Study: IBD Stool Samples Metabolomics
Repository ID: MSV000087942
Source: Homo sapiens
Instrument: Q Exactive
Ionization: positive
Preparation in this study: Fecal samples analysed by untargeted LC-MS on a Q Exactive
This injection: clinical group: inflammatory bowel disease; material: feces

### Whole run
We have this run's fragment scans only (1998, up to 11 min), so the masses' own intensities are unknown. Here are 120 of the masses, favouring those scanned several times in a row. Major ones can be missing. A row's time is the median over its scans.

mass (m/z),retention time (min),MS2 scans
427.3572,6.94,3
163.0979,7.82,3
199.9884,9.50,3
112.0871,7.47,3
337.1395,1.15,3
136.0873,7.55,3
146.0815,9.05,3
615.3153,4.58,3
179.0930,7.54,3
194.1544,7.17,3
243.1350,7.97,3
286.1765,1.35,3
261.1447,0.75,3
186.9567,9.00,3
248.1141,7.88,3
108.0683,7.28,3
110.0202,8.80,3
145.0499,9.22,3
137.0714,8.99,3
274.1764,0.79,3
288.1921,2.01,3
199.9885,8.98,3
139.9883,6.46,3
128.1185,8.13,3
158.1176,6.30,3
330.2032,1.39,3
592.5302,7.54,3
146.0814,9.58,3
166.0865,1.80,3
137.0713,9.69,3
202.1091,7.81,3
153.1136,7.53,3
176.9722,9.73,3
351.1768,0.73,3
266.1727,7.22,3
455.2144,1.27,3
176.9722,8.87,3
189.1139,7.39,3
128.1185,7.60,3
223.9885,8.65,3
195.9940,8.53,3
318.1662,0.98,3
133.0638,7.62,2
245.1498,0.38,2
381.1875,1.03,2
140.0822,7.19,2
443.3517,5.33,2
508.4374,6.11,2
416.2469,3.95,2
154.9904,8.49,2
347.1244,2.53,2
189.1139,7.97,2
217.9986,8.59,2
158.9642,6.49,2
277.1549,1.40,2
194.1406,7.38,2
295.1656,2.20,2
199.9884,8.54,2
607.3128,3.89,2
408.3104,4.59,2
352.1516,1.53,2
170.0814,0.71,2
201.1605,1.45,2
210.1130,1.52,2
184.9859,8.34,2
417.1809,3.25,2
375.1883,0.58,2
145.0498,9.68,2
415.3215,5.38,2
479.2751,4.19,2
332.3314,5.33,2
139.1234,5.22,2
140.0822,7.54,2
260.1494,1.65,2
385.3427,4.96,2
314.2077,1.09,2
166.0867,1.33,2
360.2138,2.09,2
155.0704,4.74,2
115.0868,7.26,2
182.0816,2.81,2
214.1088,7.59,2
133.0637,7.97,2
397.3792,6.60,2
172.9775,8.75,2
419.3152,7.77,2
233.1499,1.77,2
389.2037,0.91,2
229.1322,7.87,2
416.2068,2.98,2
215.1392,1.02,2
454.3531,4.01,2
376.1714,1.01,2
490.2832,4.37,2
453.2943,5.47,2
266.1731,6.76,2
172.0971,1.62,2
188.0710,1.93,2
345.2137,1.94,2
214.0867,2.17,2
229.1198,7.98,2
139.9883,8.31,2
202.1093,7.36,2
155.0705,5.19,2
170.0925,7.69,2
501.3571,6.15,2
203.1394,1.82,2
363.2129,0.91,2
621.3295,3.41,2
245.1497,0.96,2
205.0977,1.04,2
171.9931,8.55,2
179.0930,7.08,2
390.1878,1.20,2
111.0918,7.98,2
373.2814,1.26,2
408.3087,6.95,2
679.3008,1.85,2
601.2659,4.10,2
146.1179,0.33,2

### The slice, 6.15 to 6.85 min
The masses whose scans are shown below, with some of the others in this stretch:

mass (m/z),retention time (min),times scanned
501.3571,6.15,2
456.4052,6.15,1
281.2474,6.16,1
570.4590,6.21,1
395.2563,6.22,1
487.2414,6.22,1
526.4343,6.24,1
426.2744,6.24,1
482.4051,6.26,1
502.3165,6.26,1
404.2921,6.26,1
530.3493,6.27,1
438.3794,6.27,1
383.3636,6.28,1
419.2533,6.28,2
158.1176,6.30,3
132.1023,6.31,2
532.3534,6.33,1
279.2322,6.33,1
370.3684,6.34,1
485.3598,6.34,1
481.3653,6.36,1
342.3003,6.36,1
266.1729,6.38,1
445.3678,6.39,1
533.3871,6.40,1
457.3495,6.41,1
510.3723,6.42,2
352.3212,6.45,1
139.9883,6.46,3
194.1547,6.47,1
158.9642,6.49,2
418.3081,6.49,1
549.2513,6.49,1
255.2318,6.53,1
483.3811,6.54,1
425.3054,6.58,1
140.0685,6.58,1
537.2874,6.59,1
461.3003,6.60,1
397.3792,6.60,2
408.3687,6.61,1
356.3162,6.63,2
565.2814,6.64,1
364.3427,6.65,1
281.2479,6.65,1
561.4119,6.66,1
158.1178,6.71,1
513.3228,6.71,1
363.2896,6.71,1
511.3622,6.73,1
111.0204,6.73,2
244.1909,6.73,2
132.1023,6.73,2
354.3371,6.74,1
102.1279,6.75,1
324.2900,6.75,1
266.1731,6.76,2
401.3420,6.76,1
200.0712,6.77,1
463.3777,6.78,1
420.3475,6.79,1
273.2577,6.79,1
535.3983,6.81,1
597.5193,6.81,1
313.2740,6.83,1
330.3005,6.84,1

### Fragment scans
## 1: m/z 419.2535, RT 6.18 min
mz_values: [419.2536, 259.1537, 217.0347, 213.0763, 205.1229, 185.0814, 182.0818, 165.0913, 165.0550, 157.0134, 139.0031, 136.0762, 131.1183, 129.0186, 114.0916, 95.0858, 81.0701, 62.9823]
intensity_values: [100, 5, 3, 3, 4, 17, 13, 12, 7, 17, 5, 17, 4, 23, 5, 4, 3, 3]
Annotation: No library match. Ranked ion formulas (unconfirmed): C23H35N2O5+ 0.31. Small ions: 157.0134 C6H5O5+, 136.0762 C8H10NO+, 131.1183 C6H15N2O+, 129.0186 C5H5O4+, 114.0916 C6H12NO+, 95.0858 C7H11+, 81.0701 C6H9+.

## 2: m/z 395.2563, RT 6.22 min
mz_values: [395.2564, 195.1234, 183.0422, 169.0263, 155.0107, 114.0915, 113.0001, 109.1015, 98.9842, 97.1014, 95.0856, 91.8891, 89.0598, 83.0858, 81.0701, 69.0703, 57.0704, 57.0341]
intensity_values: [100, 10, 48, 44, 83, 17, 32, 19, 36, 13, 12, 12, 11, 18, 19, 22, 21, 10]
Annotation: Tentatively the lipid LPA O-16:1 (C19H39O6P, [M+H]+).
Peaks: m/z 57.0341 C3H5O+; m/z 57.0704 C4H9+; m/z 69.0703 C5H9+; m/z 81.0701 C6H9+; m/z 83.0858 C6H11+; m/z 89.0598 C4H9O2+; m/z 95.0856 C7H11+; m/z 97.1014 C7H13+; m/z 98.9842 H4O4P+; m/z 109.1015 C8H13+; m/z 113.0001 CH6O4P+; m/z 155.0107 C3H8O5P+; m/z 169.0263 C4H10O5P+; m/z 183.0422 C5H12O5P+; m/z 395.2564 C19H40O6P+ precursor

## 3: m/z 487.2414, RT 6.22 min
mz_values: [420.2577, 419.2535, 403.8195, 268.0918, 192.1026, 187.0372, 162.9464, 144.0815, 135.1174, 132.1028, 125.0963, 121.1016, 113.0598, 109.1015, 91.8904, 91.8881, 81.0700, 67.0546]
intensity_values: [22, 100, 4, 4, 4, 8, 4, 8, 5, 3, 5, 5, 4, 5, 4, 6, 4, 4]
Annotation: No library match. Ranked ion formulas (unconfirmed): C30H35N2O2S+ 0.29. Small ions: 144.0815 C10H10N+, 135.1174 C10H15+.

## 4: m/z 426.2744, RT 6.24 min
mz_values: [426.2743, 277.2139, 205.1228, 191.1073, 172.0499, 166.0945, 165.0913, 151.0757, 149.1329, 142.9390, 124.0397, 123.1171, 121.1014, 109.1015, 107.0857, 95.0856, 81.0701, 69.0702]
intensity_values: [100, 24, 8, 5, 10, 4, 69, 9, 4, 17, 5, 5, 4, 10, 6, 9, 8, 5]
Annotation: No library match. Formula: undetermined. Small ions: 151.0757 C9H11O2+, 149.1329 C11H17+, 124.0397 C6H6NO2+, 123.1171 C9H15+, 121.1014 C9H13+, 109.1015 C8H13+, 107.0857 C8H11+, 95.0856 C7H11+, 81.0701 C6H9+, 69.0702 C5H9+.

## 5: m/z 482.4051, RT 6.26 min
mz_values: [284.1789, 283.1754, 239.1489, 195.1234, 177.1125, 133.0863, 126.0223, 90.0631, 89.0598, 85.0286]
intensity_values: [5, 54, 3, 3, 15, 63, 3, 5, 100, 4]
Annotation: Likely formula C25H52O7 ([M+NH4]+, ion C25H56NO7+).
Structure candidates for C25H52O7 [M+NH4]+, most likely first: 0.27 CCCCCCCCCCCCCOCCOCCOCCOCCOCCOCCO; 0.08 CCCCCCCCCCCC(C)OCCOCCOCCOCCOCCOCCO (in silico); 0.65 something else
Peaks: m/z 85.0286 C4H5O2+; m/z 283.1754 C12H27O7+ (loss of C13H29N)

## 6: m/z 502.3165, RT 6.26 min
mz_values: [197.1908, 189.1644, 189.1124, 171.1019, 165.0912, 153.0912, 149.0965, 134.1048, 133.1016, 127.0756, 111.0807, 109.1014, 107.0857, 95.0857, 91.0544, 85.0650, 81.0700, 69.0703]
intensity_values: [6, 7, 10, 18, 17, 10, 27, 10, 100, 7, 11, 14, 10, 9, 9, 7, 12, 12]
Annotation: The ion is C29H44NO6+. Class: Benzene and substituted derivatives.
Peaks: m/z 69.0703 C5H9+; m/z 81.0700 C6H9+; m/z 85.0650 C5H9O+; m/z 91.0544 C7H7+; m/z 95.0857 C7H11+; m/z 107.0857 C8H11+; m/z 109.1014 C8H13+; m/z 111.0807 C7H11O+; m/z 127.0756 C7H11O2+; m/z 133.1016 C10H13+; m/z 149.0965 C10H13O+; m/z 153.0912 C9H13O2+; m/z 165.0912 C10H13O2+; m/z 171.1019 C9H15O3+; m/z 189.1124 C9H17O4+; m/z 189.1644 C14H21+; m/z 197.1908 C13H25O+

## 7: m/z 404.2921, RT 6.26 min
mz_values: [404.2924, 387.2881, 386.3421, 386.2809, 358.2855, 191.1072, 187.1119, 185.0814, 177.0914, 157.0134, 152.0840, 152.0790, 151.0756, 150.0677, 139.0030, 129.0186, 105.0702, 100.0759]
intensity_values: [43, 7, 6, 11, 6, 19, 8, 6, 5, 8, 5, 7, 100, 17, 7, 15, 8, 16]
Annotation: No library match. Ranked ion formulas (unconfirmed): C21H43NO4P+ 0.30; C23H38N3O3+ 0.23. Losses from the precursor: H2O to 386.2809. Small ions: 157.0134 C6H5O5+, 129.0186 C5H5O4+, 105.0702 C8H9+, 100.0759 C5H10NO+.

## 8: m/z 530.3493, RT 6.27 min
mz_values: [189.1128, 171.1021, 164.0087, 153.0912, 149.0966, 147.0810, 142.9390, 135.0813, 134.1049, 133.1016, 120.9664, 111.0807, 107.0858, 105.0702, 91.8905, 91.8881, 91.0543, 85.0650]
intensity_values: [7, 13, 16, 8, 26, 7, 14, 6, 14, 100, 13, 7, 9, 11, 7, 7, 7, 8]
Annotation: Best ion formula, uncertain: C31H48NO6+. This scan alone may not settle the call.
Peaks: m/z 85.0650 C5H9O+; m/z 91.0543 C7H7+; m/z 105.0702 C8H9+; m/z 107.0858 C8H11+; m/z 111.0807 C7H11O+; m/z 133.1016 C10H13+; m/z 135.0813 C9H11O+; m/z 147.0810 C10H11O+; m/z 149.0966 C10H13O+; m/z 153.0912 C9H13O2+; m/z 171.1021 C9H15O3+; m/z 189.1128 C9H17O4+

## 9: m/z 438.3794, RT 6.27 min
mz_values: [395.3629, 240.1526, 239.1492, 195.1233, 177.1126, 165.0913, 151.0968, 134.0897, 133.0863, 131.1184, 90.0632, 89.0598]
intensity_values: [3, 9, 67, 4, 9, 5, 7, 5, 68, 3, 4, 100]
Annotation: Likely formula C23H48O6 ([M+NH4]+, ion C23H52NO6+).
Structure candidates for C23H48O6 [M+NH4]+, most likely first: 0.13 2-[2-[2-[2-(2-tridecoxyethoxy)ethoxy]ethoxy]ethoxy]ethanol, CCCCCCCCCCCCCOCCOCCOCCOCCOCCO; 0.08 CCCCCCCCCCCC(C)OCCOCCOCCOCCOCCO (in silico); 0.03 CCCCCCCC(CCCCC)OCCOCCOCCOCCOCCO; 0.76 something else
Peaks: m/z 151.0968 C6H15O4+; m/z 165.0913 C10H13O2+; m/z 195.1233 C8H19O5+; m/z 239.1492 C10H23O6+ (loss of C13H29N)

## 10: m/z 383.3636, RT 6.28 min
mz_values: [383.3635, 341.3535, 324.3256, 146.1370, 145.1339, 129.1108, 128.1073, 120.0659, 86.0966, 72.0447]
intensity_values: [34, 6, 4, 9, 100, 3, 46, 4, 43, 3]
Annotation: Likely formula C23H46N2O2 ([M+H]+, ion C23H47N2O2+).
Structure candidates for C23H46N2O2 [M+H]+, most likely first: 0.19 CCCCCCCCCCCCCCCC(=O)NCCCCCNC(C)=O (in silico); 0.81 something else
Peaks: m/z 86.0966 C5H12N+; m/z 128.1073 C7H14NO+; m/z 145.1339 C7H17N2O+; m/z 324.3256 C21H42NO+ (loss of C2H5NO); m/z 341.3535 C21H45N2O+ (loss of C2H2O); m/z 383.3635 C23H47N2O2+ precursor

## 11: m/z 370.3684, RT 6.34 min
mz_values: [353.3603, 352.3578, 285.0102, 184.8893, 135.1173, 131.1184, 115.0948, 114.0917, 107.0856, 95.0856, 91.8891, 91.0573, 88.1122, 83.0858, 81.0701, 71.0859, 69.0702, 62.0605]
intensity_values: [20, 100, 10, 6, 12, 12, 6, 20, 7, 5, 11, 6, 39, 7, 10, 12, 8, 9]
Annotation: The ion is C23H48NO2+.
Peaks: m/z 62.0605 C2H8NO+; m/z 69.0702 C5H9+; m/z 71.0859 C5H11+; m/z 81.0701 C6H9+; m/z 83.0858 C6H11+; m/z 88.1122 C5H14N+; m/z 95.0856 C7H11+; m/z 107.0856 C8H11+; m/z 114.0917 C6H12NO+; m/z 135.1173 C10H15+; m/z 352.3578 C23H46NO+ (loss of H2O)

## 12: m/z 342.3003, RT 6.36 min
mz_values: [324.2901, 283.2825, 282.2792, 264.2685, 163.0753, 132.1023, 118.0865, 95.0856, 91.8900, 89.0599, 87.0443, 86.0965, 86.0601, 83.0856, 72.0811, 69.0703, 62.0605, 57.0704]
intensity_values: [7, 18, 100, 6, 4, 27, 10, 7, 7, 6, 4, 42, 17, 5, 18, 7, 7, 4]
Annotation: Likely formula C20H39NO3 ([M+H]+, ion C20H40NO3+).
Peaks: m/z 57.0704 C4H9+; m/z 62.0605 C2H8NO+; m/z 69.0703 C5H9+; m/z 72.0811 C4H10N+; m/z 83.0856 C6H11+; m/z 86.0601 C4H8NO+; m/z 86.0965 C5H12N+; m/z 87.0443 C4H7O2+; m/z 95.0856 C7H11+; m/z 118.0865 C5H12NO2+; m/z 132.1023 C6H14NO2+; m/z 264.2685 C18H34N+ (loss of C2H6O3); m/z 282.2792 C18H36NO+ (loss of C2H4O2); m/z 324.2901 C20H38NO2+ (loss of H2O)

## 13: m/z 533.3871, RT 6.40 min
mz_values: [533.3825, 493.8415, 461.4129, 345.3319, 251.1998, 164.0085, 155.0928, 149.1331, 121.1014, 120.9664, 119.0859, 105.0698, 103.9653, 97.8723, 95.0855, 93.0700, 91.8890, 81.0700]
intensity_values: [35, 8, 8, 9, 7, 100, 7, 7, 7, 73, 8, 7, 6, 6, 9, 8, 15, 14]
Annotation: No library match. Formula: undetermined. Small ions: 155.0928 C6H11N4O+, 149.1331 C11H17+, 121.1014 C9H13+, 119.0859 C9H11+, 105.0698 C8H9+, 95.0855 C7H11+, 93.0700 C7H9+, 81.0700 C6H9+.

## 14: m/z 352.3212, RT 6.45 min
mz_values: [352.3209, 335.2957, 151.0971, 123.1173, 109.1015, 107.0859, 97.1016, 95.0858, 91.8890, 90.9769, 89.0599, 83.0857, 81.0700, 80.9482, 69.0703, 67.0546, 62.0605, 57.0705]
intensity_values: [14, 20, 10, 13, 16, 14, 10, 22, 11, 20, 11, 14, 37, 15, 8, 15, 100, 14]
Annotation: N-acylethanolamine; NAE 20:2; C22H41NO2; [M+H]+.
Peaks: m/z 57.0705 C4H9+; m/z 62.0605 C2H8NO+; m/z 67.0546 C5H7+; m/z 69.0703 C5H9+; m/z 81.0700 C6H9+; m/z 83.0857 C6H11+; m/z 95.0858 C7H11+; m/z 97.1016 C7H13+; m/z 107.0859 C8H11+; m/z 109.1015 C8H13+; m/z 123.1173 C9H15+; m/z 335.2957 C22H39O2+ (loss of NH3); m/z 352.3209 C22H42NO2+ precursor

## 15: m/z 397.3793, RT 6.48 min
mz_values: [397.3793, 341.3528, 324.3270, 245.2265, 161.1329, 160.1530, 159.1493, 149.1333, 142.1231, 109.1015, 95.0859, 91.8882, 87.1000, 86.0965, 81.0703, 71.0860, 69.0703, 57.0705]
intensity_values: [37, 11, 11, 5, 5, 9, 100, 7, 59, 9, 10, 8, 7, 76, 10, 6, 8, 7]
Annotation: Likely formula C24H48N2O2 ([M+H]+, ion C24H49N2O2+).
Structure candidates for C24H48N2O2 [M+H]+, most likely first: 0.13 CCCCCCCCCCCCCCCC(=O)NCCCCCNC(=O)CC (in silico); 0.87 something else
Peaks: m/z 57.0705 C4H9+; m/z 69.0703 C5H9+; m/z 71.0860 C5H11+; m/z 81.0703 C6H9+; m/z 86.0965 C5H12N+; m/z 95.0859 C7H11+; m/z 109.1015 C8H13+; m/z 142.1231 C8H16NO+; m/z 149.1333 C11H17+; m/z 159.1493 C8H19N2O+; m/z 161.1329 C12H17+; m/z 324.3270 C21H42NO+ (loss of C3H7NO); m/z 341.3528 C21H45N2O+ (loss of C3H4O); m/z 397.3793 C24H49N2O2+ precursor

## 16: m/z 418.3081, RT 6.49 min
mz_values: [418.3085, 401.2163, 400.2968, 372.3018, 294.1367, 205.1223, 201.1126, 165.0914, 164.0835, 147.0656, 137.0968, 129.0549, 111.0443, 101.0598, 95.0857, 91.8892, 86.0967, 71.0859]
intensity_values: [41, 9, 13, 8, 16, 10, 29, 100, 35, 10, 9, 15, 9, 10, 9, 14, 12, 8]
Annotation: The ion is C24H45KNO2+. Another ion of the same compound would help confirm this.
Peaks: m/z 71.0859 C5H11+; m/z 86.0967 C5H12N+; m/z 95.0857 C7H11+; m/z 101.0598 C5H9O2+; m/z 111.0443 C6H7O2+; m/z 137.0968 C9H13O+; m/z 164.0835 C8H15KN+; m/z 165.0914 C10H13O2+; m/z 418.3085 C24H45KNO2+ precursor

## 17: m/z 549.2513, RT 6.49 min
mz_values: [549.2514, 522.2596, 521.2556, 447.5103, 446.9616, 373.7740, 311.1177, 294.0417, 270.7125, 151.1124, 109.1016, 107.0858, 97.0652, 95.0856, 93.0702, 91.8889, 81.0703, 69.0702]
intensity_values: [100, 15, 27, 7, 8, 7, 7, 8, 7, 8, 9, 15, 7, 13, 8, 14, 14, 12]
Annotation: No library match. Formula: undetermined. Losses from the precursor: CO to 521.2556. Small ions: 151.1124 C10H15O+, 109.1016 C8H13+, 107.0858 C8H11+, 97.0652 C6H9O+, 95.0856 C7H11+, 93.0702 C7H9+, 81.0703 C6H9+, 69.0702 C5H9+.

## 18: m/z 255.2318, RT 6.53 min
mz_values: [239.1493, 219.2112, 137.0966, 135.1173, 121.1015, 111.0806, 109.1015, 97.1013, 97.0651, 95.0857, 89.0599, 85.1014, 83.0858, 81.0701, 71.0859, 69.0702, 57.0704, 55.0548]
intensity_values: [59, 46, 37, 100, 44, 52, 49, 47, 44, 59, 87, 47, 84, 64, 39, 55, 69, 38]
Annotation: The ion is C16H31O2+.
Peaks: m/z 55.0548 C4H7+; m/z 57.0704 C4H9+ (loss of C12H22O2); m/z 69.0702 C5H9+ (loss of C11H22O2); m/z 71.0859 C5H11+ (loss of C11H20O2); m/z 81.0701 C6H9+ (loss of C10H22O2); m/z 83.0858 C6H11+ (loss of C10H20O2); m/z 85.1014 C6H13+ (loss of C10H18O2); m/z 95.0857 C7H11+ (loss of C9H20O2); m/z 97.0651 C6H9O+ (loss of C10H22O); m/z 97.1013 C7H13+ (loss of C9H18O2); m/z 109.1015 C8H13+ (loss of C8H18O2); m/z 111.0806 C7H11O+ (loss of C9H20O); m/z 121.1015 C9H13+; m/z 135.1173 C10H15+; m/z 137.0966 C9H13O+; m/z 219.2112 C16H27+ (loss of 2 H2O)

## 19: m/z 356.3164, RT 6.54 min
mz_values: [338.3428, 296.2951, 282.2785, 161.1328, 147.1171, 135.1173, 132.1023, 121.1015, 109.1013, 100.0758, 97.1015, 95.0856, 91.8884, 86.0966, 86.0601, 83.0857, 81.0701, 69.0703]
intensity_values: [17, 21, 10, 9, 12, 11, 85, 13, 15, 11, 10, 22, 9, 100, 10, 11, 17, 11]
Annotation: Likely formula C21H41NO3 ([M+H]+, ion C21H42NO3+).
Peaks: m/z 69.0703 C5H9+; m/z 81.0701 C6H9+; m/z 83.0857 C6H11+; m/z 86.0601 C4H8NO+; m/z 86.0966 C5H12N+; m/z 95.0856 C7H11+; m/z 97.1015 C7H13+; m/z 100.0758 C5H10NO+; m/z 109.1013 C8H13+; m/z 121.1015 C9H13+; m/z 132.1023 C6H14NO2+; m/z 135.1173 C10H15+; m/z 147.1171 C11H15+; m/z 161.1328 C12H17+; m/z 296.2951 C19H38NO+ (loss of C2H4O2)

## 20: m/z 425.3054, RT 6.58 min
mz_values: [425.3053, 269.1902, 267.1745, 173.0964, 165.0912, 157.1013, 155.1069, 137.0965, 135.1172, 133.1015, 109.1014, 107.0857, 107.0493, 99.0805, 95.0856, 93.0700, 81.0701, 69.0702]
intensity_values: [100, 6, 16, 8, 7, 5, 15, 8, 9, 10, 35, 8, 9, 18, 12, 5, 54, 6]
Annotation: The ion is C28H41O3+. Class: Steroids and steroid derivatives.
Peaks: m/z 69.0702 C5H9+; m/z 81.0701 C6H9+; m/z 93.0700 C7H9+; m/z 95.0856 C7H11+; m/z 99.0805 C6H11O+; m/z 107.0493 C7H7O+; m/z 107.0857 C8H11+; m/z 109.1014 C8H13+; m/z 133.1015 C10H13+; m/z 135.1172 C10H15+; m/z 137.0965 C9H13O+; m/z 155.1069 C9H15O2+; m/z 157.1013 C12H13+; m/z 165.0912 C10H13O2+; m/z 173.0964 C12H13O+; m/z 267.1745 C19H23O+ (loss of C9H18O2); m/z 269.1902 C19H25O+ (loss of C9H16O2); m/z 425.3053 C28H41O3+ precursor

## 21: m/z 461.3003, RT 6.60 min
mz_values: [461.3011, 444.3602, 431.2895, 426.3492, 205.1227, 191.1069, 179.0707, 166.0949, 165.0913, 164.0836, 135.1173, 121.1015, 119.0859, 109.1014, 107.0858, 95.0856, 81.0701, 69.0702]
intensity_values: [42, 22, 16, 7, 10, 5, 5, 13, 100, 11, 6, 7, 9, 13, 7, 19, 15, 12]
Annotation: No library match. Ranked ion formulas (unconfirmed): C26H41N2O5+ 0.09. Losses from the precursor: CH2O to 431.2895. Small ions: 135.1173 C10H15+, 121.1015 C9H13+, 119.0859 C9H11+, 109.1014 C8H13+, 107.0858 C8H11+, 95.0856 C7H11+, 81.0701 C6H9+, 69.0702 C5H9+.

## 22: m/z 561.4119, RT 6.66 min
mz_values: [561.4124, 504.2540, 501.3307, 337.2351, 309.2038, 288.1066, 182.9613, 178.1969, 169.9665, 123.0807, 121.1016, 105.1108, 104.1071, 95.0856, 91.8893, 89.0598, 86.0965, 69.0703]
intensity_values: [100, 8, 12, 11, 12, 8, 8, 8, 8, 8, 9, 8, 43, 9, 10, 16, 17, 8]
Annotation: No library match. Ranked ion formulas (unconfirmed): C29H57N2O8+ 0.10. Small ions: 123.0807 C8H11O+, 121.1016 C9H13+, 104.1071 C5H14NO+, 95.0856 C7H11+, 89.0598 C4H9O2+, 86.0965 C5H12N+, 69.0703 C5H9+.

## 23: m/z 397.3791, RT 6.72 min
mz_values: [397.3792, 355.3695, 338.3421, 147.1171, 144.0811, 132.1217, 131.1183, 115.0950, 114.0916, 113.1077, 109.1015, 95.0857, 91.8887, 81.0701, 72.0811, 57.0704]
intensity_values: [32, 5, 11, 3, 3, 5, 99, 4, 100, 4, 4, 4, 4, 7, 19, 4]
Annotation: Likely formula C24H48N2O2 ([M+H]+, ion C24H49N2O2+).
Structure candidates for C24H48N2O2 [M+H]+, most likely first: 0.18 CCCCCCCCCCCCCCCCCC(=O)NCCCCNC(C)=O (in silico); 0.82 something else
Peaks: m/z 72.0811 C4H10N+; m/z 81.0701 C6H9+; m/z 95.0857 C7H11+; m/z 109.1015 C8H13+; m/z 114.0916 C6H12NO+; m/z 131.1183 C6H15N2O+; m/z 338.3421 C22H44NO+ (loss of C2H5NO); m/z 355.3695 C22H47N2O+ (loss of C2H2O); m/z 397.3792 C24H49N2O2+ precursor

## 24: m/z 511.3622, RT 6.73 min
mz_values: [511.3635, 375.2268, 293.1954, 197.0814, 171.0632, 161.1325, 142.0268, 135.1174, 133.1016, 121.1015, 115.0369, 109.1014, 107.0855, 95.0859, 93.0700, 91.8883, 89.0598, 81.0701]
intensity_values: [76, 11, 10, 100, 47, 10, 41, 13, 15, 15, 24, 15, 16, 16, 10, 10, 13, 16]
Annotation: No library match. Formula: undetermined. Small ions: 161.1325 C12H17+, 135.1174 C10H15+, 133.1016 C10H13+, 121.1015 C9H13+, 109.1014 C8H13+, 107.0855 C8H11+, 95.0859 C7H11+, 93.0700 C7H9+, 89.0598 C4H9O2+, 81.0701 C6H9+.

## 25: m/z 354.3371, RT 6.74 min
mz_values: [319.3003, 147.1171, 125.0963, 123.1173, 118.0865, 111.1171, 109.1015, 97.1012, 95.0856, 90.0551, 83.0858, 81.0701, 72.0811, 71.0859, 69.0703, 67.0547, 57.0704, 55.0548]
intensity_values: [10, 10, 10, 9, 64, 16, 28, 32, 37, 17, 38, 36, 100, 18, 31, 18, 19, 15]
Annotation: Best ion formula, uncertain: C22H44NO2+.
Peaks: m/z 55.0548 C4H7+; m/z 57.0704 C4H9+; m/z 67.0547 C5H7+; m/z 69.0703 C5H9+; m/z 71.0859 C5H11+; m/z 72.0811 C4H10N+; m/z 81.0701 C6H9+; m/z 83.0858 C6H11+; m/z 90.0551 C3H8NO2+; m/z 95.0856 C7H11+; m/z 97.1012 C7H13+; m/z 109.1015 C8H13+; m/z 111.1171 C8H15+; m/z 118.0865 C5H12NO2+; m/z 123.1173 C9H15+; m/z 125.0963 C8H13O+; m/z 147.1171 C11H15+; m/z 319.3003 C22H39O+ (loss of H2O + NH3)

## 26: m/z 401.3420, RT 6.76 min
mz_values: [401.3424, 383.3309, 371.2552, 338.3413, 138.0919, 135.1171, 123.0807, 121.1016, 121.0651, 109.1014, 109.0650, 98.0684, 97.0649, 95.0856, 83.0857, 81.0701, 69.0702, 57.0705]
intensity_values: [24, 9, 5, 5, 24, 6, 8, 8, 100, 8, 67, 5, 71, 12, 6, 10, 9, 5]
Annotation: The ion is C27H45O2+. Class: Steroids and steroid derivatives.
Peaks: m/z 57.0705 C4H9+; m/z 69.0702 C5H9+; m/z 81.0701 C6H9+; m/z 83.0857 C6H11+; m/z 95.0856 C7H11+; m/z 97.0649 C6H9O+; m/z 109.0650 C7H9O+; m/z 109.1014 C8H13+; m/z 121.0651 C8H9O+; m/z 121.1016 C9H13+; m/z 123.0807 C8H11O+; m/z 135.1171 C10H15+; m/z 383.3309 C27H43O+ (loss of H2O); m/z 401.3424 C27H45O2+ precursor

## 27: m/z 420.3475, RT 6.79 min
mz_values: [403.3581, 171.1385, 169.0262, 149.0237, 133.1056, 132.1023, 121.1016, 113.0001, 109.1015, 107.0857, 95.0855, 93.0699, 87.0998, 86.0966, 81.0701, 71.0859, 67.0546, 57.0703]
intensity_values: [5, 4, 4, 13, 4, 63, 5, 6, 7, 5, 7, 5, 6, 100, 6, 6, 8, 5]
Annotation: Likely formula C26H45NO3 ([M+H]+, ion C26H46NO3+). Class: Carboxylic acids and derivatives.
Peaks: m/z 57.0703 C4H9+; m/z 67.0546 C5H7+; m/z 71.0859 C5H11+; m/z 81.0701 C6H9+; m/z 86.0966 C5H12N+; m/z 93.0699 C7H9+; m/z 95.0855 C7H11+; m/z 107.0857 C8H11+; m/z 109.1015 C8H13+; m/z 121.1016 C9H13+; m/z 132.1023 C6H14NO2+; m/z 149.0237 C8H5O3+; m/z 171.1385 C10H19O2+

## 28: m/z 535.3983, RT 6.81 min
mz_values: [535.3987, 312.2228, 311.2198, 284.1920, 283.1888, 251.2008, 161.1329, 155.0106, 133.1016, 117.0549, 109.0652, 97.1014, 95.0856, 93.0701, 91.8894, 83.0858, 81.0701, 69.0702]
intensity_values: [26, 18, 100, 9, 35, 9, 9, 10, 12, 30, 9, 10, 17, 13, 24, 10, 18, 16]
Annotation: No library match. Formula: undetermined. Small ions: 161.1329 C12H17+, 133.1016 C10H13+, 117.0549 C5H9O3+, 109.0652 C7H9O+, 97.1014 C7H13+, 95.0856 C7H11+, 93.0701 C7H9+, 83.0858 C6H11+, 81.0701 C6H9+, 69.0702 C5H9+.

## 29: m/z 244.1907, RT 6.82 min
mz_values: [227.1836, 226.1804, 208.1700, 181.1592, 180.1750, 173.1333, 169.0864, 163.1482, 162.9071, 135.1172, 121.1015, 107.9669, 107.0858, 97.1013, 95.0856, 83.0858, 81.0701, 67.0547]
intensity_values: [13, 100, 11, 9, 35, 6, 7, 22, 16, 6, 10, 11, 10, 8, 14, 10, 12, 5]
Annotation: Likely formula C13H25NO3 ([M+H]+, ion C13H26NO3+). Class: Fatty Acyls.
Structure candidates for C13H25NO3 [M+H]+, most likely first: 0.21 13-amino-13-oxotridecanoic acid, NC(=O)CCCCCCCCCCCC(=O)O (in silico); 0.79 something else
Peaks: m/z 67.0547 C5H7+ (loss of C8H19NO3); m/z 81.0701 C6H9+ (loss of C7H17NO3); m/z 83.0858 C6H11+ (loss of C7H15NO3); m/z 95.0856 C7H11+ (loss of C6H15NO3); m/z 97.1013 C7H13+ (loss of C6H13NO3); m/z 107.0858 C8H11+; m/z 121.1015 C9H13+; m/z 135.1172 C10H15+; m/z 163.1482 C12H19+; m/z 173.1333 C13H17+; m/z 180.1750 C12H22N+ (loss of CH2O2 + H2O); m/z 181.1592 C12H21O+ (loss of CH5NO2); m/z 208.1700 C13H22NO+ (loss of 2 H2O); m/z 226.1804 C13H24NO2+ (loss of H2O)

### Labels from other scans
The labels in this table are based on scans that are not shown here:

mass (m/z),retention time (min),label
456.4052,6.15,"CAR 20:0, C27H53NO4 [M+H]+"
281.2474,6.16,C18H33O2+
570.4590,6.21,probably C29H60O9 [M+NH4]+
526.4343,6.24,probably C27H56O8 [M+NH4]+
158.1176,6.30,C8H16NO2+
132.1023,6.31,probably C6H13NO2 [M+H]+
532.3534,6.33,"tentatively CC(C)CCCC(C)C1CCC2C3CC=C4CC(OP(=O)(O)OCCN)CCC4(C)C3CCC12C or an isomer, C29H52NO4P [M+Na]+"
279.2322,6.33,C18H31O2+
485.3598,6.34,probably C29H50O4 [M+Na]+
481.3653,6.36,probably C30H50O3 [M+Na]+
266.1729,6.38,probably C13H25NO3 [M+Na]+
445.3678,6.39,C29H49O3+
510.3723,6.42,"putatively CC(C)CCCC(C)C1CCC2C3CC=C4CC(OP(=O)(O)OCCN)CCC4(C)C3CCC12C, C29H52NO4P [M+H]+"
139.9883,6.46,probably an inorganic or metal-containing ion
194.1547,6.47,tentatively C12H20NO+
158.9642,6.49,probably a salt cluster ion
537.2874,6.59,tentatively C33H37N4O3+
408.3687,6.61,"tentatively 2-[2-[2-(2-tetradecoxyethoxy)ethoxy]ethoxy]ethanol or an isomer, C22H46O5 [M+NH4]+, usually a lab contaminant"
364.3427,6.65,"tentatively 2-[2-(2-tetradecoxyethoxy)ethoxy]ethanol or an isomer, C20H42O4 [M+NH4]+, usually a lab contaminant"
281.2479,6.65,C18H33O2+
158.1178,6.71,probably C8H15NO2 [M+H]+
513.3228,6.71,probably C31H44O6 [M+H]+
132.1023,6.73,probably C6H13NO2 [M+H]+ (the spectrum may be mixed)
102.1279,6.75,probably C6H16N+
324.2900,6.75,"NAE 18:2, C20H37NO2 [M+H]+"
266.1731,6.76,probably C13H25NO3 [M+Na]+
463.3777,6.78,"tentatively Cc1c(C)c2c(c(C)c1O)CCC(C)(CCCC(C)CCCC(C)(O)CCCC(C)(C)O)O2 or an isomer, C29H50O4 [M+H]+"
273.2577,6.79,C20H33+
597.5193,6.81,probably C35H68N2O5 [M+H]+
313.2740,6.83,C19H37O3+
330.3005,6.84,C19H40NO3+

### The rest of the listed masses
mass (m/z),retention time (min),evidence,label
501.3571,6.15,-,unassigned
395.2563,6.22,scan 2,"tentatively LPA O-16:1, C19H39O6P [M+H]+"
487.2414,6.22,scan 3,unassigned
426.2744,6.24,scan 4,unassigned
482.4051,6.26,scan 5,probably C25H52O7 [M+NH4]+
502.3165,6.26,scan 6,C29H44NO6+
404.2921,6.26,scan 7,unassigned
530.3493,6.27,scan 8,tentatively C31H48NO6+
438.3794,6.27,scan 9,probably C23H48O6 [M+NH4]+
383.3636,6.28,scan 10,probably C23H46N2O2 [M+H]+
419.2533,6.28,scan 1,unassigned
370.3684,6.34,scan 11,C23H48NO2+
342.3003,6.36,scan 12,probably C20H39NO3 [M+H]+
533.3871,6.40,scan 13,unassigned
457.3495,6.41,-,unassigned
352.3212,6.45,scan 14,"NAE 20:2, C22H41NO2 [M+H]+"
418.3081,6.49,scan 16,probably C24H45KNO2+
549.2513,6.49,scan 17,unassigned
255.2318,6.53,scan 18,C16H31O2+
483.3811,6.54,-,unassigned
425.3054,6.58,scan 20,C28H41O3+
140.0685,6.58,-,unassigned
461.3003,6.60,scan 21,unassigned
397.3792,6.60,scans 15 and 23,probably C24H48N2O2 [M+H]+
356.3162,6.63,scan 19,probably C21H41NO3 [M+H]+
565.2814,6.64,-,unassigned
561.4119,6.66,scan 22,unassigned
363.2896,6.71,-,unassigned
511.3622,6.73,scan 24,unassigned
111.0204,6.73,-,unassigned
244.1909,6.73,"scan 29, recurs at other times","probably C13H25NO3 [M+H]+ (perhaps background, or a peak's tail)"
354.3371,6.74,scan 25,tentatively C22H44NO2+
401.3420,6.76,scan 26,C27H45O2+
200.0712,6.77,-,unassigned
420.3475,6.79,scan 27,probably C26H45NO3 [M+H]+
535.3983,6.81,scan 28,unassigned